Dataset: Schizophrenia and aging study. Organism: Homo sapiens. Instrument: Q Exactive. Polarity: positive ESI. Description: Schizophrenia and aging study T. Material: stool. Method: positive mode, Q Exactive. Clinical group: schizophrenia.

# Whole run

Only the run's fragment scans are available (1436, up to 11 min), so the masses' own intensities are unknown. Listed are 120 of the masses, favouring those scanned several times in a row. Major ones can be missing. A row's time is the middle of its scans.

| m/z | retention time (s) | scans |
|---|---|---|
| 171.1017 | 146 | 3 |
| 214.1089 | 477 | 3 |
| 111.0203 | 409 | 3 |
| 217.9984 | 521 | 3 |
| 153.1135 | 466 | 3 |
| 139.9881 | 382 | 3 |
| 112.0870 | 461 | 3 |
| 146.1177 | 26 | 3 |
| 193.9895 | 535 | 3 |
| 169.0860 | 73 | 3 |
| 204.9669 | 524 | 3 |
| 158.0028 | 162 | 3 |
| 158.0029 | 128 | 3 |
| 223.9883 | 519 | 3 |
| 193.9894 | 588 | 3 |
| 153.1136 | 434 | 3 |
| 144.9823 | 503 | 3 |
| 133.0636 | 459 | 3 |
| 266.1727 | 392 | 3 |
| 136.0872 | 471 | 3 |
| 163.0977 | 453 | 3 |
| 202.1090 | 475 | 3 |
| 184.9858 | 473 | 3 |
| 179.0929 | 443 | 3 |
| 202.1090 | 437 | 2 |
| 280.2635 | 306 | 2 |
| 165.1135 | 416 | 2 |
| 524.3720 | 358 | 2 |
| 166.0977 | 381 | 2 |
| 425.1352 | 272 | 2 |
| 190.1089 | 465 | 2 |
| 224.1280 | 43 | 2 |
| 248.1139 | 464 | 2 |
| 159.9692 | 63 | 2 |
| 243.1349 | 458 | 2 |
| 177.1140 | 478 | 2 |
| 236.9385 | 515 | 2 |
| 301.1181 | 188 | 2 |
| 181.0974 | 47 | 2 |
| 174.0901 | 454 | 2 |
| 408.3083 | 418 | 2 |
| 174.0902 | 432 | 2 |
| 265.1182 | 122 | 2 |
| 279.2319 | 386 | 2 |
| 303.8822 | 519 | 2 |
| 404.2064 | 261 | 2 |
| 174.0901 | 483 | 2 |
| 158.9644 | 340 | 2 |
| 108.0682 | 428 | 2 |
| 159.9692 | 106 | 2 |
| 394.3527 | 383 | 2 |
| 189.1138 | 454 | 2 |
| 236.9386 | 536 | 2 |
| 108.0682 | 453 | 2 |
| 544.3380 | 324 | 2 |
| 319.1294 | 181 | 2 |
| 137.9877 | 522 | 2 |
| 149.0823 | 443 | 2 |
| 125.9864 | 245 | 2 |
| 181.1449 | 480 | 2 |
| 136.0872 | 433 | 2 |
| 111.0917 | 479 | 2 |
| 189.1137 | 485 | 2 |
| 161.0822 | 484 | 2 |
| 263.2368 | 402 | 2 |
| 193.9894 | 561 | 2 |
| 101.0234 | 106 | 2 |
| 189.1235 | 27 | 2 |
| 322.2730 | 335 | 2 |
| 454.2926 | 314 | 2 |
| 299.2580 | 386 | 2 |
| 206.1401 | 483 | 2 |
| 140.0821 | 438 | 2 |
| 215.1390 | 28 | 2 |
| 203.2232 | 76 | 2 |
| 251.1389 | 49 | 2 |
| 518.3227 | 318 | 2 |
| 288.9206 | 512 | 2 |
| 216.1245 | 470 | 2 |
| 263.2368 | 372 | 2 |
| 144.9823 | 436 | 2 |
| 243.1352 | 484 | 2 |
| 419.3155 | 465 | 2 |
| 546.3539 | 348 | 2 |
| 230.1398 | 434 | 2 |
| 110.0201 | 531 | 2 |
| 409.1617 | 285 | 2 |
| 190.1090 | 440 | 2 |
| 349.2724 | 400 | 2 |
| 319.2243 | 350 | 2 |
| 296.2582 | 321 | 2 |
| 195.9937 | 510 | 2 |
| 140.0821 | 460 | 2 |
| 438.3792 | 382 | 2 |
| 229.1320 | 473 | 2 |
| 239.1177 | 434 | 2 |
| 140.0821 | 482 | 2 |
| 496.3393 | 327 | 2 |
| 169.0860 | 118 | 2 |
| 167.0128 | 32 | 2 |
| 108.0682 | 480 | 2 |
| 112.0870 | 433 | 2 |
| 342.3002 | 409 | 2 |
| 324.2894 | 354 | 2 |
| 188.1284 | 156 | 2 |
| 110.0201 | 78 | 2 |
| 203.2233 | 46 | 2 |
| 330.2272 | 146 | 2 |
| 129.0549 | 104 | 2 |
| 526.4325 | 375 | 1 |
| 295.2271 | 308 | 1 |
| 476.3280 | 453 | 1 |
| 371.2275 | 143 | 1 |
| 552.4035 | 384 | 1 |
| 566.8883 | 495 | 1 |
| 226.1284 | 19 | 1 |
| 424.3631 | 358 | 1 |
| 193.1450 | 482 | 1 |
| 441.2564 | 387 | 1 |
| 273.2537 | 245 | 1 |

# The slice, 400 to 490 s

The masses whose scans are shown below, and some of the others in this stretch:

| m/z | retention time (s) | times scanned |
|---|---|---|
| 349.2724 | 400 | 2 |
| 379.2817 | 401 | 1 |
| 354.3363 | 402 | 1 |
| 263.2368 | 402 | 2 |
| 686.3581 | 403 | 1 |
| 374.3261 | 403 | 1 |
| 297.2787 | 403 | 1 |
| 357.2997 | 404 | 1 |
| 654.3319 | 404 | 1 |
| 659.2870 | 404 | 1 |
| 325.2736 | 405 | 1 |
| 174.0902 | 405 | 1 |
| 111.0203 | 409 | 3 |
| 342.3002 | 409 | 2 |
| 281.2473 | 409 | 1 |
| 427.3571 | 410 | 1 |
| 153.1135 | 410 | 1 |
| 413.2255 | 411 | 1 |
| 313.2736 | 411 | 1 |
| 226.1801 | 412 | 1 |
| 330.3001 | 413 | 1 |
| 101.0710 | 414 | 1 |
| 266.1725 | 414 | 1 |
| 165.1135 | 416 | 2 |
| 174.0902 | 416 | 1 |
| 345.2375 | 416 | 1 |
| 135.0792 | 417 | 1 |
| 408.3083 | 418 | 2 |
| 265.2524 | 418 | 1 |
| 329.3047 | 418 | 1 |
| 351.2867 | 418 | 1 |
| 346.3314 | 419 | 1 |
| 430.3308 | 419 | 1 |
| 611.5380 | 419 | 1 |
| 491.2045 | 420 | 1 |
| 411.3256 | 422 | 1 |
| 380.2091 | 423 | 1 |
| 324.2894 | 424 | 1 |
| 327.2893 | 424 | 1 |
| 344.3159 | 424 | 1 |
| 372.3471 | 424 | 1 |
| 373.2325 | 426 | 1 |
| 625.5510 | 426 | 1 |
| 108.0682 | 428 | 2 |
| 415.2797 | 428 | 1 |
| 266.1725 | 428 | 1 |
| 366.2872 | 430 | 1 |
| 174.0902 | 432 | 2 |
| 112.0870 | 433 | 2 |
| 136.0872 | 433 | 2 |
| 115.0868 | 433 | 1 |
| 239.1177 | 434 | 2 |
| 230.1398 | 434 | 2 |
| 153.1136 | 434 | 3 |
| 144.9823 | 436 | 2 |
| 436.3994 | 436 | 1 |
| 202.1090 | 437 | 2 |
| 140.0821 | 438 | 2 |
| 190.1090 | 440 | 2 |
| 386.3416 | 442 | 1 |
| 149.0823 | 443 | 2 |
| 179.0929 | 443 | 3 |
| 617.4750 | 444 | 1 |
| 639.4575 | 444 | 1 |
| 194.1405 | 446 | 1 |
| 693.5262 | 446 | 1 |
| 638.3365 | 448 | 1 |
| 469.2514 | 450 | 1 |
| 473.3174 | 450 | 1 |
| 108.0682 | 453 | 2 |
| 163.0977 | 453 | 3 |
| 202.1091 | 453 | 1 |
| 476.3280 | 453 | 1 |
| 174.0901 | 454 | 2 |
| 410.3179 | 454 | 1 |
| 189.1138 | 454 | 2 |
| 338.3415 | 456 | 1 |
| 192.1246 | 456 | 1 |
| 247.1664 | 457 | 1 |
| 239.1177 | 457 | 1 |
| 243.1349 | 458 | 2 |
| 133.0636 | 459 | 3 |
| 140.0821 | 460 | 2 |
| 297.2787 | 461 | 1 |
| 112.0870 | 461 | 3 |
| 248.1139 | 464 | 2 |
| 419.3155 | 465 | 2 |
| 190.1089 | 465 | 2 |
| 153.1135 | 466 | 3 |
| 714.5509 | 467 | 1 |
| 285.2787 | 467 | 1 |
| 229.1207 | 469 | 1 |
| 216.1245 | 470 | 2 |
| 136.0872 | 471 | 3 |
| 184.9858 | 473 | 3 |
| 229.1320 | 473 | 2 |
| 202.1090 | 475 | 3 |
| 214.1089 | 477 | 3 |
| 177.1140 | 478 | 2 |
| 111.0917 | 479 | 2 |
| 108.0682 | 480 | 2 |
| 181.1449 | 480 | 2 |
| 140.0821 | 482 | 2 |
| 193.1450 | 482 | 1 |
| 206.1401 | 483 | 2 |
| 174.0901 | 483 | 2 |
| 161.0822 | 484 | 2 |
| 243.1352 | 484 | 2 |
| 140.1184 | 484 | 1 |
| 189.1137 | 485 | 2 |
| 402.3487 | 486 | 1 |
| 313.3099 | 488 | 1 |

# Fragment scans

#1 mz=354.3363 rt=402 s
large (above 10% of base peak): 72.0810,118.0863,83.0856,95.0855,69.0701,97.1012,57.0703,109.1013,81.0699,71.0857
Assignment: Best ion formula, uncertain: C22H44NO2+. (p = 0.89).
Peaks: 118.0863 = C5H12NO2+; 109.1013 = C8H13+; 97.1012 = C7H13+; 95.0855 = C7H11+; 83.0856 = C6H11+; 81.0699 = C6H9+; 72.0810 = C4H10N+; 71.0857 = C5H11+; 69.0701 = C5H9+; 57.0703 = C4H9+

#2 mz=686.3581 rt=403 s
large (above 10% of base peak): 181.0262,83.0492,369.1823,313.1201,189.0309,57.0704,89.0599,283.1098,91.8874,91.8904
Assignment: Best ion formula, uncertain: C34H58NO9P2+. (p = 0.69).
Chance of each structure for C34H54O9P2 [M+NH4]+: COP(=O)(OCC1(CO)COP(=O)(Oc2ccc(C(C)(C)C)cc2C(C)(C)C)OC1)Oc1ccc(C(C)(C)C)cc1C(C)(C)C (in silico) 0.11; none of these 0.89
Peaks: 369.1823 = C19H30O5P+; 313.1201 = C15H22O5P+; 283.1098 = C14H20O4P+; 189.0309 = C7H10O4P+; 181.0262 = C5H10O5P+; 83.0492 = C5H7O+; 57.0704 = C4H9+

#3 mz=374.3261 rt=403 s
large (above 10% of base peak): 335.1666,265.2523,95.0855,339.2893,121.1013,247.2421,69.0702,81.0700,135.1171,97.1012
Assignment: The ion is C21H44NO4+. (p = 1.00). Class: Glycerolipids.
Peaks: 339.2893 = C21H39O3+ (loss of H2O + NH3); 265.2523 = C18H33O+; 247.2421 = C18H31+; 135.1171 = C10H15+; 121.1013 = C9H13+; 97.1012 = C7H13+; 95.0855 = C7H11+; 81.0700 = C6H9+; 69.0702 = C5H9+

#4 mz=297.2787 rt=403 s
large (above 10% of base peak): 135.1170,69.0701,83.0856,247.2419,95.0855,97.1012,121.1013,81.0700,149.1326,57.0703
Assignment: Tentatively the lipid FA 18:1 methyl ester (C19H36O2, [M+H]+). (p = 0.64).
Peaks: 247.2419 = C18H31+; 149.1326 = C11H17+; 135.1170 = C10H15+; 121.1013 = C9H13+; 97.1012 = C7H13+; 95.0855 = C7H11+; 83.0856 = C6H11+; 81.0700 = C6H9+; 69.0701 = C5H9+; 57.0703 = C4H9+

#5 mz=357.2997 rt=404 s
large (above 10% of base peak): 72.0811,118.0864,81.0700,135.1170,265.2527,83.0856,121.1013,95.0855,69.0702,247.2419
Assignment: The ion is C21H41O4+. (p = 1.00). Class: Glycerolipids.
Peaks: 265.2527 = C18H33O+ (loss of C3H8O3); 247.2419 = C18H31+; 135.1170 = C10H15+; 121.1013 = C9H13+; 95.0855 = C7H11+; 83.0856 = C6H11+; 81.0700 = C6H9+; 69.0702 = C5H9+

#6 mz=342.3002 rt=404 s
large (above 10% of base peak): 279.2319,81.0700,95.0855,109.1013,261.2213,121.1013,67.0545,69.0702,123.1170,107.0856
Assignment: Tentatively the lipid FA 18:2;O ethyl ester (C20H36O3, [M+NH4]+). (p = 0.68).
Peaks: 279.2319 = C18H31O2+; 261.2213 = C18H29O+; 123.1170 = C9H15+; 121.1013 = C9H13+; 109.1013 = C8H13+; 107.0856 = C8H11+; 95.0855 = C7H11+; 81.0700 = C6H9+; 69.0702 = C5H9+; 67.0545 = C5H7+

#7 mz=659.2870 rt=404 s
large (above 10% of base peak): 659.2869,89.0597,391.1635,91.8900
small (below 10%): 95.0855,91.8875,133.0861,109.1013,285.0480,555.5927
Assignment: Best ion formula, uncertain: C33H50NaO8P2+. Another ion of the same compound would help confirm this.

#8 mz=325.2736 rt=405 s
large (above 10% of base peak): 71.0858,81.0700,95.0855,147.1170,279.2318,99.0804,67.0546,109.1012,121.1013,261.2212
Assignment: Appears at about the same time as scan 6, and together they fit one molecule, C20H36O3, as [M+NH4]+ there and [M+H]+ here. The ion is then C20H37O3+.
Peaks: 279.2318 = C18H31O2+ (loss of C2H6O); 261.2212 = C18H29O+; 147.1170 = C11H15+; 121.1013 = C9H13+; 109.1012 = C8H13+; 99.0804 = C6H11O+; 95.0855 = C7H11+; 81.0700 = C6H9+; 71.0858 = C5H11+; 67.0546 = C5H7+

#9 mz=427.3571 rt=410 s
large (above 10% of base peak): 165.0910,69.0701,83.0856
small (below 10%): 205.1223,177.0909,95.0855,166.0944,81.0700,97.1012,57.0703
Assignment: The ion is C29H47O2+. (p = 0.99). Class: Prenol lipids.
Peaks: 205.1223 = C13H17O2+; 177.0909 = C11H13O2+; 165.0910 = C10H13O2+; 97.1012 = C7H13+; 95.0855 = C7H11+; 83.0856 = C6H11+; 81.0700 = C6H9+; 69.0701 = C5H9+; 57.0703 = C4H9+

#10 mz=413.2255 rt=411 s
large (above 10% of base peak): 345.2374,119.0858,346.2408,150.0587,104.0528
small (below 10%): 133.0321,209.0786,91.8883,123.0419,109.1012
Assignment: By mass alone: 119.0858 C9H11+, 109.1012 C8H13+.

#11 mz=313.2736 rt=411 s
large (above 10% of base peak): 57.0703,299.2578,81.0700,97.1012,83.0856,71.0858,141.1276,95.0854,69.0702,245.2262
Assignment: The ion is C19H37O3+. (p = 1.00). Class: Fatty Acyls.
Peaks: 299.2578 = C18H35O3+ (loss of CH2); 245.2262 = C18H29+; 141.1276 = C9H17O+ (loss of C10H20O2); 97.1012 = C7H13+; 95.0854 = C7H11+; 83.0856 = C6H11+; 81.0700 = C6H9+; 71.0858 = C5H11+; 69.0702 = C5H9+; 57.0703 = C4H9+

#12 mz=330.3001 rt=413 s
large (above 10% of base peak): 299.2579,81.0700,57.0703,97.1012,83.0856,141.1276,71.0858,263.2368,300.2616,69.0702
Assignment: The ion is C19H40NO3+. (p = 1.00).
Peaks: 299.2579 = C18H35O3+ (loss of CH5N); 263.2368 = C18H31O+; 141.1276 = C9H17O+ (loss of C10H23NO2); 97.1012 = C7H13+; 83.0856 = C6H11+; 81.0700 = C6H9+; 71.0858 = C5H11+; 69.0702 = C5H9+; 57.0703 = C4H9+

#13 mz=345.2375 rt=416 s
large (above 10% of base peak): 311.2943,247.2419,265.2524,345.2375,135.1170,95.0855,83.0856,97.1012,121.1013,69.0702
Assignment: By mass alone: 135.1170 C10H15+, 121.1013 C9H13+, 97.1012 C7H13+, 95.0855 C7H11+, 83.0856 C6H11+, 69.0702 C5H9+.

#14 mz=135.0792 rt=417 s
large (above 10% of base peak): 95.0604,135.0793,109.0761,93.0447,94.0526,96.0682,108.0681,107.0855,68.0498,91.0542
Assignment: Losses from the precursor: HCN to 108.0681, CO to 107.0855. By mass alone: 107.0855 C8H11+, 95.0604 C5H7N2+, 93.0447 C5H5N2+, 91.0542 C7H7+, 68.0498 C4H6N+.

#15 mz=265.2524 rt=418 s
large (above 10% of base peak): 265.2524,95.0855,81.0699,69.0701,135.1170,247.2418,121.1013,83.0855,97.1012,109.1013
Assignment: The ion is C18H33O+. (p = 1.00). Class: Fatty Acyls.
Peaks: 265.2524 = C18H33O+ (precursor); 247.2418 = C18H31+ (loss of H2O); 135.1170 = C10H15+ (loss of C8H18O); 121.1013 = C9H13+ (loss of C9H20O); 109.1013 = C8H13+ (loss of C10H20O); 97.1012 = C7H13+ (loss of C11H20O); 95.0855 = C7H11+ (loss of C11H22O); 83.0855 = C6H11+ (loss of C12H22O); 81.0699 = C6H9+ (loss of C12H24O); 69.0701 = C5H9+ (loss of C13H24O)

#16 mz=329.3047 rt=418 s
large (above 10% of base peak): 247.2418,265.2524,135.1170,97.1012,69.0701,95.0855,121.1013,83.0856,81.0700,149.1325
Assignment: Likely formula C20H40O3 ([M+H]+, ion C20H41O3+). (p = 0.99). Class: Fatty Acyls.
Chance of each structure for C20H40O3 [M+H]+: ethyl 12-hydroxyoctadecanoate, CCCCCCC(O)CCCCCCCCCCC(=O)OCC 0.06; ethyl 10-hydroxyoctadecanoate, CCCCCCCCC(O)CCCCCCCCC(=O)OCC 0.06; ethyl 9-hydroxyoctadecanoate, CCCCCCCCCC(O)CCCCCCCC(=O)OCC 0.04; ethyl 7-hydroxyoctadecanoate, CCCCCCCCCCCC(O)CCCCCC(=O)OCC 0.03; none of these 0.81
Peaks: 265.2524 = C18H33O+; 247.2418 = C18H31+; 149.1325 = C11H17+; 135.1170 = C10H15+; 121.1013 = C9H13+; 97.1012 = C7H13+; 95.0855 = C7H11+; 83.0856 = C6H11+; 81.0700 = C6H9+; 69.0701 = C5H9+

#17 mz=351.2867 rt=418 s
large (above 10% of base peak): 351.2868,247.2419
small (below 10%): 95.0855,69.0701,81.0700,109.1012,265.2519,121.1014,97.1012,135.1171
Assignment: Comes out with scan 16, and the two masses fit one molecule, C20H40O3, as [M+H]+ there and [M+Na]+ here. So this ion is probably C20H40NaO3+.
Peaks: 351.2868 = C20H40NaO3+ (precursor); 265.2519 = C18H33O+; 247.2419 = C18H31+; 135.1171 = C10H15+; 121.1014 = C9H13+; 109.1012 = C8H13+; 97.1012 = C7H13+; 95.0855 = C7H11+; 81.0700 = C6H9+; 69.0701 = C5H9+

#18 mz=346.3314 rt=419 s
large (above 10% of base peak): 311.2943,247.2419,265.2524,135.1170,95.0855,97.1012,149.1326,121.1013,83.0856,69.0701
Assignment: Appears at about the same time as scan 16, and together they fit one molecule, C20H40O3, as [M+H]+ there and [M+NH4]+ here. The ion is then C20H44NO3+.
Peaks: 311.2943 = C20H39O2+ (loss of H2O + NH3); 265.2524 = C18H33O+; 247.2419 = C18H31+; 149.1326 = C11H17+; 135.1170 = C10H15+; 121.1013 = C9H13+; 97.1012 = C7H13+; 95.0855 = C7H11+; 83.0856 = C6H11+; 69.0701 = C5H9+

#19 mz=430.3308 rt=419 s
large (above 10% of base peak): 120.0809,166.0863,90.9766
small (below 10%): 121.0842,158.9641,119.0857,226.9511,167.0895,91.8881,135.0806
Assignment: Likely formula C27H43NO3 ([M+H]+, ion C27H44NO3+). (p = 0.96). Class: Carboxylic acids and derivatives.
Peaks: 166.0863 = C9H12NO2+; 120.0809 = C8H10N+; 119.0857 = C9H11+

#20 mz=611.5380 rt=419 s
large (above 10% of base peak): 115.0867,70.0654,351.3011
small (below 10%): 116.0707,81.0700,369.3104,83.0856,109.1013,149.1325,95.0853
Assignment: [M+H]+ of C36H70N2O5; a weak lead is 5-amino-2-(9-tridecanoyloxyoctadecanoylamino)pentanoic acid, CCCCCCCCCCCCC(=O)OC(CCCCCCCCC)CCCCCCCC(=O)NC(CCCN)C(=O)O or something close to it. (p = 0.52). Class: Carboxylic acids and derivatives.
Peaks: 351.3011 = C21H39N2O2+; 116.0707 = C5H10NO2+; 115.0867 = C5H11N2O+; 81.0700 = C6H9+; 70.0654 = C4H8N+

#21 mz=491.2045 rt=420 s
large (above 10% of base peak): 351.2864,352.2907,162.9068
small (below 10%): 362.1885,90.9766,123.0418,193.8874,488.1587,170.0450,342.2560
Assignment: By mass alone: 170.0450 C7H8NO4+.

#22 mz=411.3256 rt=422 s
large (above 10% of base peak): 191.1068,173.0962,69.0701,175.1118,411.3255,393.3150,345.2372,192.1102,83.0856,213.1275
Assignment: The ion is C28H43O2+. (p = 1.00). Class: Steroids and steroid derivatives.
Peaks: 411.3255 = C28H43O2+ (precursor); 393.3150 = C28H41O+ (loss of H2O); 213.1275 = C15H17O+ (loss of C13H26O); 191.1068 = C12H15O2+; 175.1118 = C12H15O+; 173.0962 = C12H13O+; 83.0856 = C6H11+; 69.0701 = C5H9+

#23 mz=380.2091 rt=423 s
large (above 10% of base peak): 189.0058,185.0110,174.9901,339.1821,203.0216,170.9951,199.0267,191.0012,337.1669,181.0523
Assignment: Likely metal adduct ion. (p = 0.87)

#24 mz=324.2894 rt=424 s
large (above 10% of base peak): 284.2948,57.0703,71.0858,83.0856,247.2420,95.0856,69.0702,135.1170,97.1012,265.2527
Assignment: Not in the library, but it fragments like FA 18:1 amide offset by +42.0106 = +C2H2O. Formula C20H37NO2, [M+H]+. The scaffold is a hypothesis.
Peaks: 265.2527 = C18H33O+ (loss of C2H5NO); 247.2420 = C18H31+ (loss of C2H7NO2); 135.1170 = C10H15+ (loss of C10H23NO2); 97.1012 = C7H13+; 95.0856 = C7H11+; 83.0856 = C6H11+; 71.0858 = C5H11+; 69.0702 = C5H9+; 57.0703 = C4H9+

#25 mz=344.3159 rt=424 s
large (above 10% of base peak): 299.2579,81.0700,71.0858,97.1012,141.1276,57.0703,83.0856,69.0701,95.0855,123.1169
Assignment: The ion is C20H42NO3+. (p = 1.00).
Peaks: 299.2579 = C18H35O3+ (loss of C2H7N); 141.1276 = C9H17O+; 123.1169 = C9H15+; 97.1012 = C7H13+; 95.0855 = C7H11+; 83.0856 = C6H11+; 81.0700 = C6H9+; 71.0858 = C5H11+; 69.0701 = C5H9+; 57.0703 = C4H9+

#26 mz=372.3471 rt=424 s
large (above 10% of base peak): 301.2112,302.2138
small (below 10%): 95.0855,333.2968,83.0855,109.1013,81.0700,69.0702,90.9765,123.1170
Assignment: Best ion formula, uncertain: C22H46NO3+. Much of the strong signal is not assigned to this ion.

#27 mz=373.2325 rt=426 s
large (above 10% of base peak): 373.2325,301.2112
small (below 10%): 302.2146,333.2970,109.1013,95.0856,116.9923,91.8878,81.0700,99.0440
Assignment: By mass alone: 109.1013 C8H13+, 95.0856 C7H11+, 81.0700 C6H9+.

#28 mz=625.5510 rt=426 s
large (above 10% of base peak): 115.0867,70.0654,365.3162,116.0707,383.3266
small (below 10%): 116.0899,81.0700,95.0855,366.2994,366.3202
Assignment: Likely formula C37H72N2O5 ([M+H]+, ion C37H73N2O5+). (p = 0.97). Class: Carboxylic acids and derivatives.
Chance of each structure for C37H72N2O5 [M+H]+: Ornithine-containing lipid, CC(C)CCCCCCCCCCCC(=O)OC(CCCCCCCCCCCC(C)C)CC(=O)NC(CCCN)C(=O)O 0.15; CCCCCCCCCCCCCCC(CC(=O)NC(CCCN)C(=O)O)OC(=O)CCCCCCCCCCCC(C)C (in silico) 0.06; CCCCCCCCCCCCCCC(=O)OC(CCCCCCCCCCCCCC)CC(=O)NC(CCCN)C(=O)O (in silico) 0.03; none of these 0.76
Peaks: 383.3266 = C22H43N2O3+; 366.2994 = C22H40NO3+; 365.3162 = C22H41N2O2+; 116.0707 = C5H10NO2+; 115.0867 = C5H11N2O+; 95.0855 = C7H11+; 81.0700 = C6H9+; 70.0654 = C4H8N+

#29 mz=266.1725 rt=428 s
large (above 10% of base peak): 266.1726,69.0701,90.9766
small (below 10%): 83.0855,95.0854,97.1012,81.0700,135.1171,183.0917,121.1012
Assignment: The ion is C13H25NNaO3+. Another ion of the same compound would help confirm this. (p = 0.93).
Peaks: 266.1726 = C13H25NNaO3+ (precursor); 135.1171 = C10H15+; 121.1012 = C9H13+; 97.1012 = C7H13+ (loss of C6H12NNaO3); 95.0854 = C7H11+ (loss of C6H14NNaO3); 83.0855 = C6H11+ (loss of C7H14NNaO3); 81.0700 = C6H9+ (loss of C7H16NNaO3); 69.0701 = C5H9+ (loss of C8H16NNaO3)

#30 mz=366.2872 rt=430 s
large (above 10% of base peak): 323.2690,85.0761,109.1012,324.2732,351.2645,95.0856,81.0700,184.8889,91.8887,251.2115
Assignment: By mass alone: 109.1012 C8H13+, 95.0856 C7H11+, 85.0761 C4H9N2+, 81.0700 C6H9+.

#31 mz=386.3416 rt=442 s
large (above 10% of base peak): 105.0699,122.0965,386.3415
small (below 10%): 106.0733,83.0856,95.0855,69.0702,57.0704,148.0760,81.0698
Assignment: Tentatively the lipid FA 18:1 amide of phenethylamine (C26H43NO, [M+H]+). (p = 0.52).
Peaks: 386.3415 = C26H44NO+ (precursor); 122.0965 = C8H12N+; 105.0699 = C8H9+; 95.0855 = C7H11+; 83.0856 = C6H11+; 69.0702 = C5H9+

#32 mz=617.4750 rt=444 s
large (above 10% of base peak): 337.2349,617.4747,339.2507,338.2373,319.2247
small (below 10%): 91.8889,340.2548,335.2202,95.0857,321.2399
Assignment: Best ion formula, uncertain: C36H66NaO6+. (p = 0.68).
Peaks: 617.4747 = C36H66NaO6+ (precursor); 339.2507 = C18H36NaO4+; 337.2349 = C18H34NaO4+; 335.2202 = C18H32NaO4+; 321.2399 = C18H34NaO3+; 319.2247 = C18H32NaO3+; 95.0857 = C7H11+

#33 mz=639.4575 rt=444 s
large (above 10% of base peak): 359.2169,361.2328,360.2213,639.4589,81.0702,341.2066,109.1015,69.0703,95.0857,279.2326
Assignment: By mass alone: 109.1015 C8H13+, 95.0857 C7H11+, 81.0702 C6H9+, 69.0703 C5H9+. Ranked ion formulas (unconfirmed): C35H63N2O8+, score 0.39.

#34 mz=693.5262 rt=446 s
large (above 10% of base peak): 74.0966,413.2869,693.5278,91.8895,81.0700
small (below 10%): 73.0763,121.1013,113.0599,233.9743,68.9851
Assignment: By mass alone: 121.1013 C9H13+, 113.0599 C6H9O2+, 81.0700 C6H9+, 74.0966 C4H12N+, 73.0763 C3H9N2+. Ranked ion formulas (unconfirmed): C36H73N2O10+, score 0.18.

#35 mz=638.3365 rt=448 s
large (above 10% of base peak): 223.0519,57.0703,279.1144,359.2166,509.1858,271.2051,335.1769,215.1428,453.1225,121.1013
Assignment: Likely formula C33H50O7P2 ([M+NH4]+, ion C33H54NO7P2+). (p = 0.80).
Chance of each structure for C33H50O7P2 [M+NH4]+: CC(C)(C)c1ccc(OP2OCC3(CO2)COP(=O)(Oc2ccc(C(C)(C)C)cc2C(C)(C)C)OC3)c(C(C)(C)C)c1 0.54; none of these 0.46
Peaks: 509.1858 = C25H35O7P2+ (loss of C8H19N); 453.1225 = C21H27O7P2+ (loss of C12H27N); 335.1769 = C19H28O3P+; 279.1144 = C15H20O3P+; 271.2051 = C19H27O+; 223.0519 = C11H12O3P+; 215.1428 = C15H19O+; 121.1013 = C9H13+; 57.0703 = C4H9+

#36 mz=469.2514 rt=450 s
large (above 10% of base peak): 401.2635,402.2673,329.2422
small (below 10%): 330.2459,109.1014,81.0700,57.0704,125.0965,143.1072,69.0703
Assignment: By mass alone: 109.1014 C8H13+, 81.0700 C6H9+.

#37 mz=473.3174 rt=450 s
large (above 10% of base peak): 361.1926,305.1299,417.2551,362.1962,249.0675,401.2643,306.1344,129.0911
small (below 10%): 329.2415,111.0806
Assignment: Likely formula C29H45O3P ([M+H]+, ion C29H46O3P+). (p = 0.88). Class: Benzene and substituted derivatives.
Chance of each structure for C29H45O3P [M+H]+: bis(2,4-ditert-butylphenyl) methyl phosphite, COP(Oc1ccc(C(C)(C)C)cc1C(C)(C)C)Oc1ccc(C(C)(C)C)cc1C(C)(C)C 0.29; CC(C)(C)c1ccc(OP(C)(=O)Oc2ccc(C(C)(C)C)cc2C(C)(C)C)c(C(C)(C)C)c1 0.09; Cc1cc(C(C)(C)C)c(OP(O)Oc2ccc(C(C)(C)C)cc2C(C)(C)C)c(C(C)(C)C)c1 0.04; none of these 0.58
Peaks: 417.2551 = C25H38O3P+ (loss of C4H8); 361.1926 = C21H30O3P+ (loss of C8H16); 305.1299 = C17H22O3P+ (loss of C12H24); 249.0675 = C13H14O3P+

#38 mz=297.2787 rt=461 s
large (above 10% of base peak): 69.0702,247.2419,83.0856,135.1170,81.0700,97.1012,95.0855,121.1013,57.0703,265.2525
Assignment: Tentatively the lipid FA 18:1 methyl ester (C19H36O2, [M+H]+). (p = 0.65).
Peaks: 265.2525 = C18H33O+ (loss of CH4O); 247.2419 = C18H31+; 135.1170 = C10H15+; 121.1013 = C9H13+; 97.1012 = C7H13+; 95.0855 = C7H11+; 83.0856 = C6H11+; 81.0700 = C6H9+; 69.0702 = C5H9+; 57.0703 = C4H9+

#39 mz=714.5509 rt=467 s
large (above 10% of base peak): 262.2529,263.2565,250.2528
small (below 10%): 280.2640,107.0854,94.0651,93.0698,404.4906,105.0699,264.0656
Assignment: Tentatively the lipid HexCer 34:2;O3 (C40H75NO9, [M+H]+). (p = 0.67).
Peaks: 280.2640 = C18H34NO+; 262.2529 = C18H32N+; 250.2528 = C17H32N+; 107.0854 = C8H11+; 105.0699 = C8H9+; 94.0651 = C6H8N+; 93.0698 = C7H9+

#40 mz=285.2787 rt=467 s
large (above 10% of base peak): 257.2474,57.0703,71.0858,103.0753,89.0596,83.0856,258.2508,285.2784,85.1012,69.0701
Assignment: Tentatively the lipid FA 16:0 ethyl ester (C18H36O2, [M+H]+). (p = 0.63).
Peaks: 285.2784 = C18H37O2+ (precursor); 257.2474 = C16H33O2+ (loss of C2H4); 103.0753 = C5H11O2+ (loss of C13H26); 85.1012 = C6H13+; 83.0856 = C6H11+; 71.0858 = C5H11+; 69.0701 = C5H9+; 57.0703 = C4H9+

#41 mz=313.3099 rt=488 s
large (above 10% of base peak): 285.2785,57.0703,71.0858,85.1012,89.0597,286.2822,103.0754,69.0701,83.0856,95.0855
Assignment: Likely formula C20H40O2 ([M+H]+, ion C20H41O2+). (p = 0.98). Class: Fatty Acyls.
Peaks: 285.2785 = C18H37O2+ (loss of C2H4); 103.0754 = C5H11O2+; 95.0855 = C7H11+; 85.1012 = C6H13+; 83.0856 = C6H11+; 71.0858 = C5H11+; 69.0701 = C5H9+; 57.0703 = C4H9+

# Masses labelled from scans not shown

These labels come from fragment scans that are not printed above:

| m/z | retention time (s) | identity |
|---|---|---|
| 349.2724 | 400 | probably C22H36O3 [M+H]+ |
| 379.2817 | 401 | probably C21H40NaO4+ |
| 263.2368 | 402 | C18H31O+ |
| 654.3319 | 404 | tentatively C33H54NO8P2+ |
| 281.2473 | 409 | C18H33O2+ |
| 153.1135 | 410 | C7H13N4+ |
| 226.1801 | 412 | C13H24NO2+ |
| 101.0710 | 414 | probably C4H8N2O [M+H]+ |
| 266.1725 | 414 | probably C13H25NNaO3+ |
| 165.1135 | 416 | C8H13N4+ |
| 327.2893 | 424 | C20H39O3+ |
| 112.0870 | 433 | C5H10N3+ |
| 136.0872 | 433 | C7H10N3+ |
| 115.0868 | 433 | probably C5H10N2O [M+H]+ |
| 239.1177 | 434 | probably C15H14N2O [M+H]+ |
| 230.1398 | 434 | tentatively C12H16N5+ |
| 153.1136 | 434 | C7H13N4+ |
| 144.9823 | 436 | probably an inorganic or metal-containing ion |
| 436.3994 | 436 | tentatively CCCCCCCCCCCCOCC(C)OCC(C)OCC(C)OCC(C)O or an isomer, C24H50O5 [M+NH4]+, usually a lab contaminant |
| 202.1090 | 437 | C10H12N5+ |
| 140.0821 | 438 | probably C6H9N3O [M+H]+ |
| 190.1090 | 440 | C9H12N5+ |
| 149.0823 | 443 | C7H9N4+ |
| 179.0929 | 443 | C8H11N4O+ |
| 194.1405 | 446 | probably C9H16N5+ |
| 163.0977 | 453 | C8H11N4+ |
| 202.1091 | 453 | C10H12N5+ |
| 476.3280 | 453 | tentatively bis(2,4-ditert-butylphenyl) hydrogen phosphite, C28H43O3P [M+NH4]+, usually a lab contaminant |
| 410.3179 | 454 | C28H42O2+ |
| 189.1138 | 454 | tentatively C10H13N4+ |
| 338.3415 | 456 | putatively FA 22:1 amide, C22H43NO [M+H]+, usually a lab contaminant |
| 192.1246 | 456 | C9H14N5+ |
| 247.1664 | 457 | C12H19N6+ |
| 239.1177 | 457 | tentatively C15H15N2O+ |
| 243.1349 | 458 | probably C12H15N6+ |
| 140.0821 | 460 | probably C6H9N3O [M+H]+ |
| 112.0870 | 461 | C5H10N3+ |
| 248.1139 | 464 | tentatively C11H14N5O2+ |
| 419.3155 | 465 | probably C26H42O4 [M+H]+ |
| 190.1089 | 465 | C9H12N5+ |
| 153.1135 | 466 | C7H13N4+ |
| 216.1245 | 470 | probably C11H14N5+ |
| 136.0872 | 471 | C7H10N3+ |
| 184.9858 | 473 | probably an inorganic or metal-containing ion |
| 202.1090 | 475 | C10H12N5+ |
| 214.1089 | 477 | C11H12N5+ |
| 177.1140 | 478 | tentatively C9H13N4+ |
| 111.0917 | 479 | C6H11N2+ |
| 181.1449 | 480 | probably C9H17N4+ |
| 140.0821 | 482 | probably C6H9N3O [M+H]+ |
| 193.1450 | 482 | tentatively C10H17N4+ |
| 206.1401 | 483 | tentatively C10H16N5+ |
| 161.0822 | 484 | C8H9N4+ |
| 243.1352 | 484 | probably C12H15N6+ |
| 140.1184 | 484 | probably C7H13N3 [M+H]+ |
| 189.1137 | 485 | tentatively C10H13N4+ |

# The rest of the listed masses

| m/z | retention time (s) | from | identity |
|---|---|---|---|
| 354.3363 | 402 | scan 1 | tentatively C22H44NO2+ |
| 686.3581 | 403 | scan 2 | tentatively C34H58NO9P2+ |
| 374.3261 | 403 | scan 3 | C21H44NO4+ |
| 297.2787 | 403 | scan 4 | tentatively FA 18:1 methyl ester, C19H36O2 [M+H]+ |
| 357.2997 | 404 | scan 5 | C21H41O4+ |
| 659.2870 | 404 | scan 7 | tentatively C33H50NaO8P2+ |
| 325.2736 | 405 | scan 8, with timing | probably [M+H]+ of the molecule that gives 342.3002 (tentatively FA 18:2;O ethyl ester) |
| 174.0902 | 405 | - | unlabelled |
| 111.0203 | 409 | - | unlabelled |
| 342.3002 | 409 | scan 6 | tentatively FA 18:2;O ethyl ester, C20H36O3 [M+NH4]+ |
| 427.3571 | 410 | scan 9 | C29H47O2+ |
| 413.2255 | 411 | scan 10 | unlabelled |
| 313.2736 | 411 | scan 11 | C19H37O3+ |
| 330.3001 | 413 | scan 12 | C19H40NO3+ |
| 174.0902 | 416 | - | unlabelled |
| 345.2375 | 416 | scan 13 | unlabelled |
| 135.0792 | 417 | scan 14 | unlabelled |
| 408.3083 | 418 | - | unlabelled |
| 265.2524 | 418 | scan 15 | C18H33O+ |
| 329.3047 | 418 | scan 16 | probably C20H40O3 [M+H]+ |
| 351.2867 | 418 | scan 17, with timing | probably [M+Na]+ of the molecule that gives 329.3047 (C20H40O3) |
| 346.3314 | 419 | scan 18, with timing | probably [M+NH4]+ of the molecule that gives 329.3047 (C20H40O3) |
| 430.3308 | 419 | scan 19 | probably C27H43NO3 [M+H]+ |
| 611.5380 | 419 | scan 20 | tentatively 5-amino-2-(9-tridecanoyloxyoctadecanoylamino)pentanoic acid or an isomer, C36H70N2O5 [M+H]+ |
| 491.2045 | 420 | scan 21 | unlabelled |
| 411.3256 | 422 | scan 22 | C28H43O2+ |
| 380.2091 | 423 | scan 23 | probably a metal adduct ion |
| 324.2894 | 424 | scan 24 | probably C20H37NO2 [M+H]+ |
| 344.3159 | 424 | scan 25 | C20H42NO3+ |
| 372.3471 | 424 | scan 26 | tentatively C22H46NO3+ (the spectrum may be mixed) |
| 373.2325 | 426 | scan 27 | unlabelled |
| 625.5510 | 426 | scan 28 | probably C37H72N2O5 [M+H]+ |
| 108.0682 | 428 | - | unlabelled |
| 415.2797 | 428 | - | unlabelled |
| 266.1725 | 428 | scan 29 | probably C13H25NNaO3+ |
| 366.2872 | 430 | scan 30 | unlabelled |
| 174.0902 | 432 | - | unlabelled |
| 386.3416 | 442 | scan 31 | tentatively FA 18:1 amide of phenethylamine, C26H43NO [M+H]+ |
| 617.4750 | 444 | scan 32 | tentatively C36H66NaO6+ |
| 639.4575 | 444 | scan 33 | unlabelled |
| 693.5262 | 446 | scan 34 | unlabelled |
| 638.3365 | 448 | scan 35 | probably C33H50O7P2 [M+NH4]+ |
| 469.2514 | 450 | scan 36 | unlabelled |
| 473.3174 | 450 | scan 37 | probably C29H45O3P [M+H]+ |
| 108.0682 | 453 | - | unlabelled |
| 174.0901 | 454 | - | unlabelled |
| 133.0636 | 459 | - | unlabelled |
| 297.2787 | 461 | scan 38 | tentatively FA 18:1 methyl ester, C19H36O2 [M+H]+ |
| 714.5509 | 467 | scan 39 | tentatively HexCer 34:2;O3, C40H75NO9 [M+H]+ |
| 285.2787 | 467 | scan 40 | tentatively FA 16:0 ethyl ester, C18H36O2 [M+H]+ |
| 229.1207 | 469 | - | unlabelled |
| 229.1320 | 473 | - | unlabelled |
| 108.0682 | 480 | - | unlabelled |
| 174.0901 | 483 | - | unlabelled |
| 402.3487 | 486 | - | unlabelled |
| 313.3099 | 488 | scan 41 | probably C20H40O2 [M+H]+ |

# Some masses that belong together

- At 409 s, 2 masses probably come from one molecule, tentatively FA 18:2;O ethyl ester (C20H36O3): 342.3002 [M+NH4]+ and 325.2736 [M+H]+.
- At 418 s, 3 masses probably come from one molecule, C20H40O3: 329.3047 [M+H]+, 351.2867 [M+Na]+ and 346.3314 [M+NH4]+.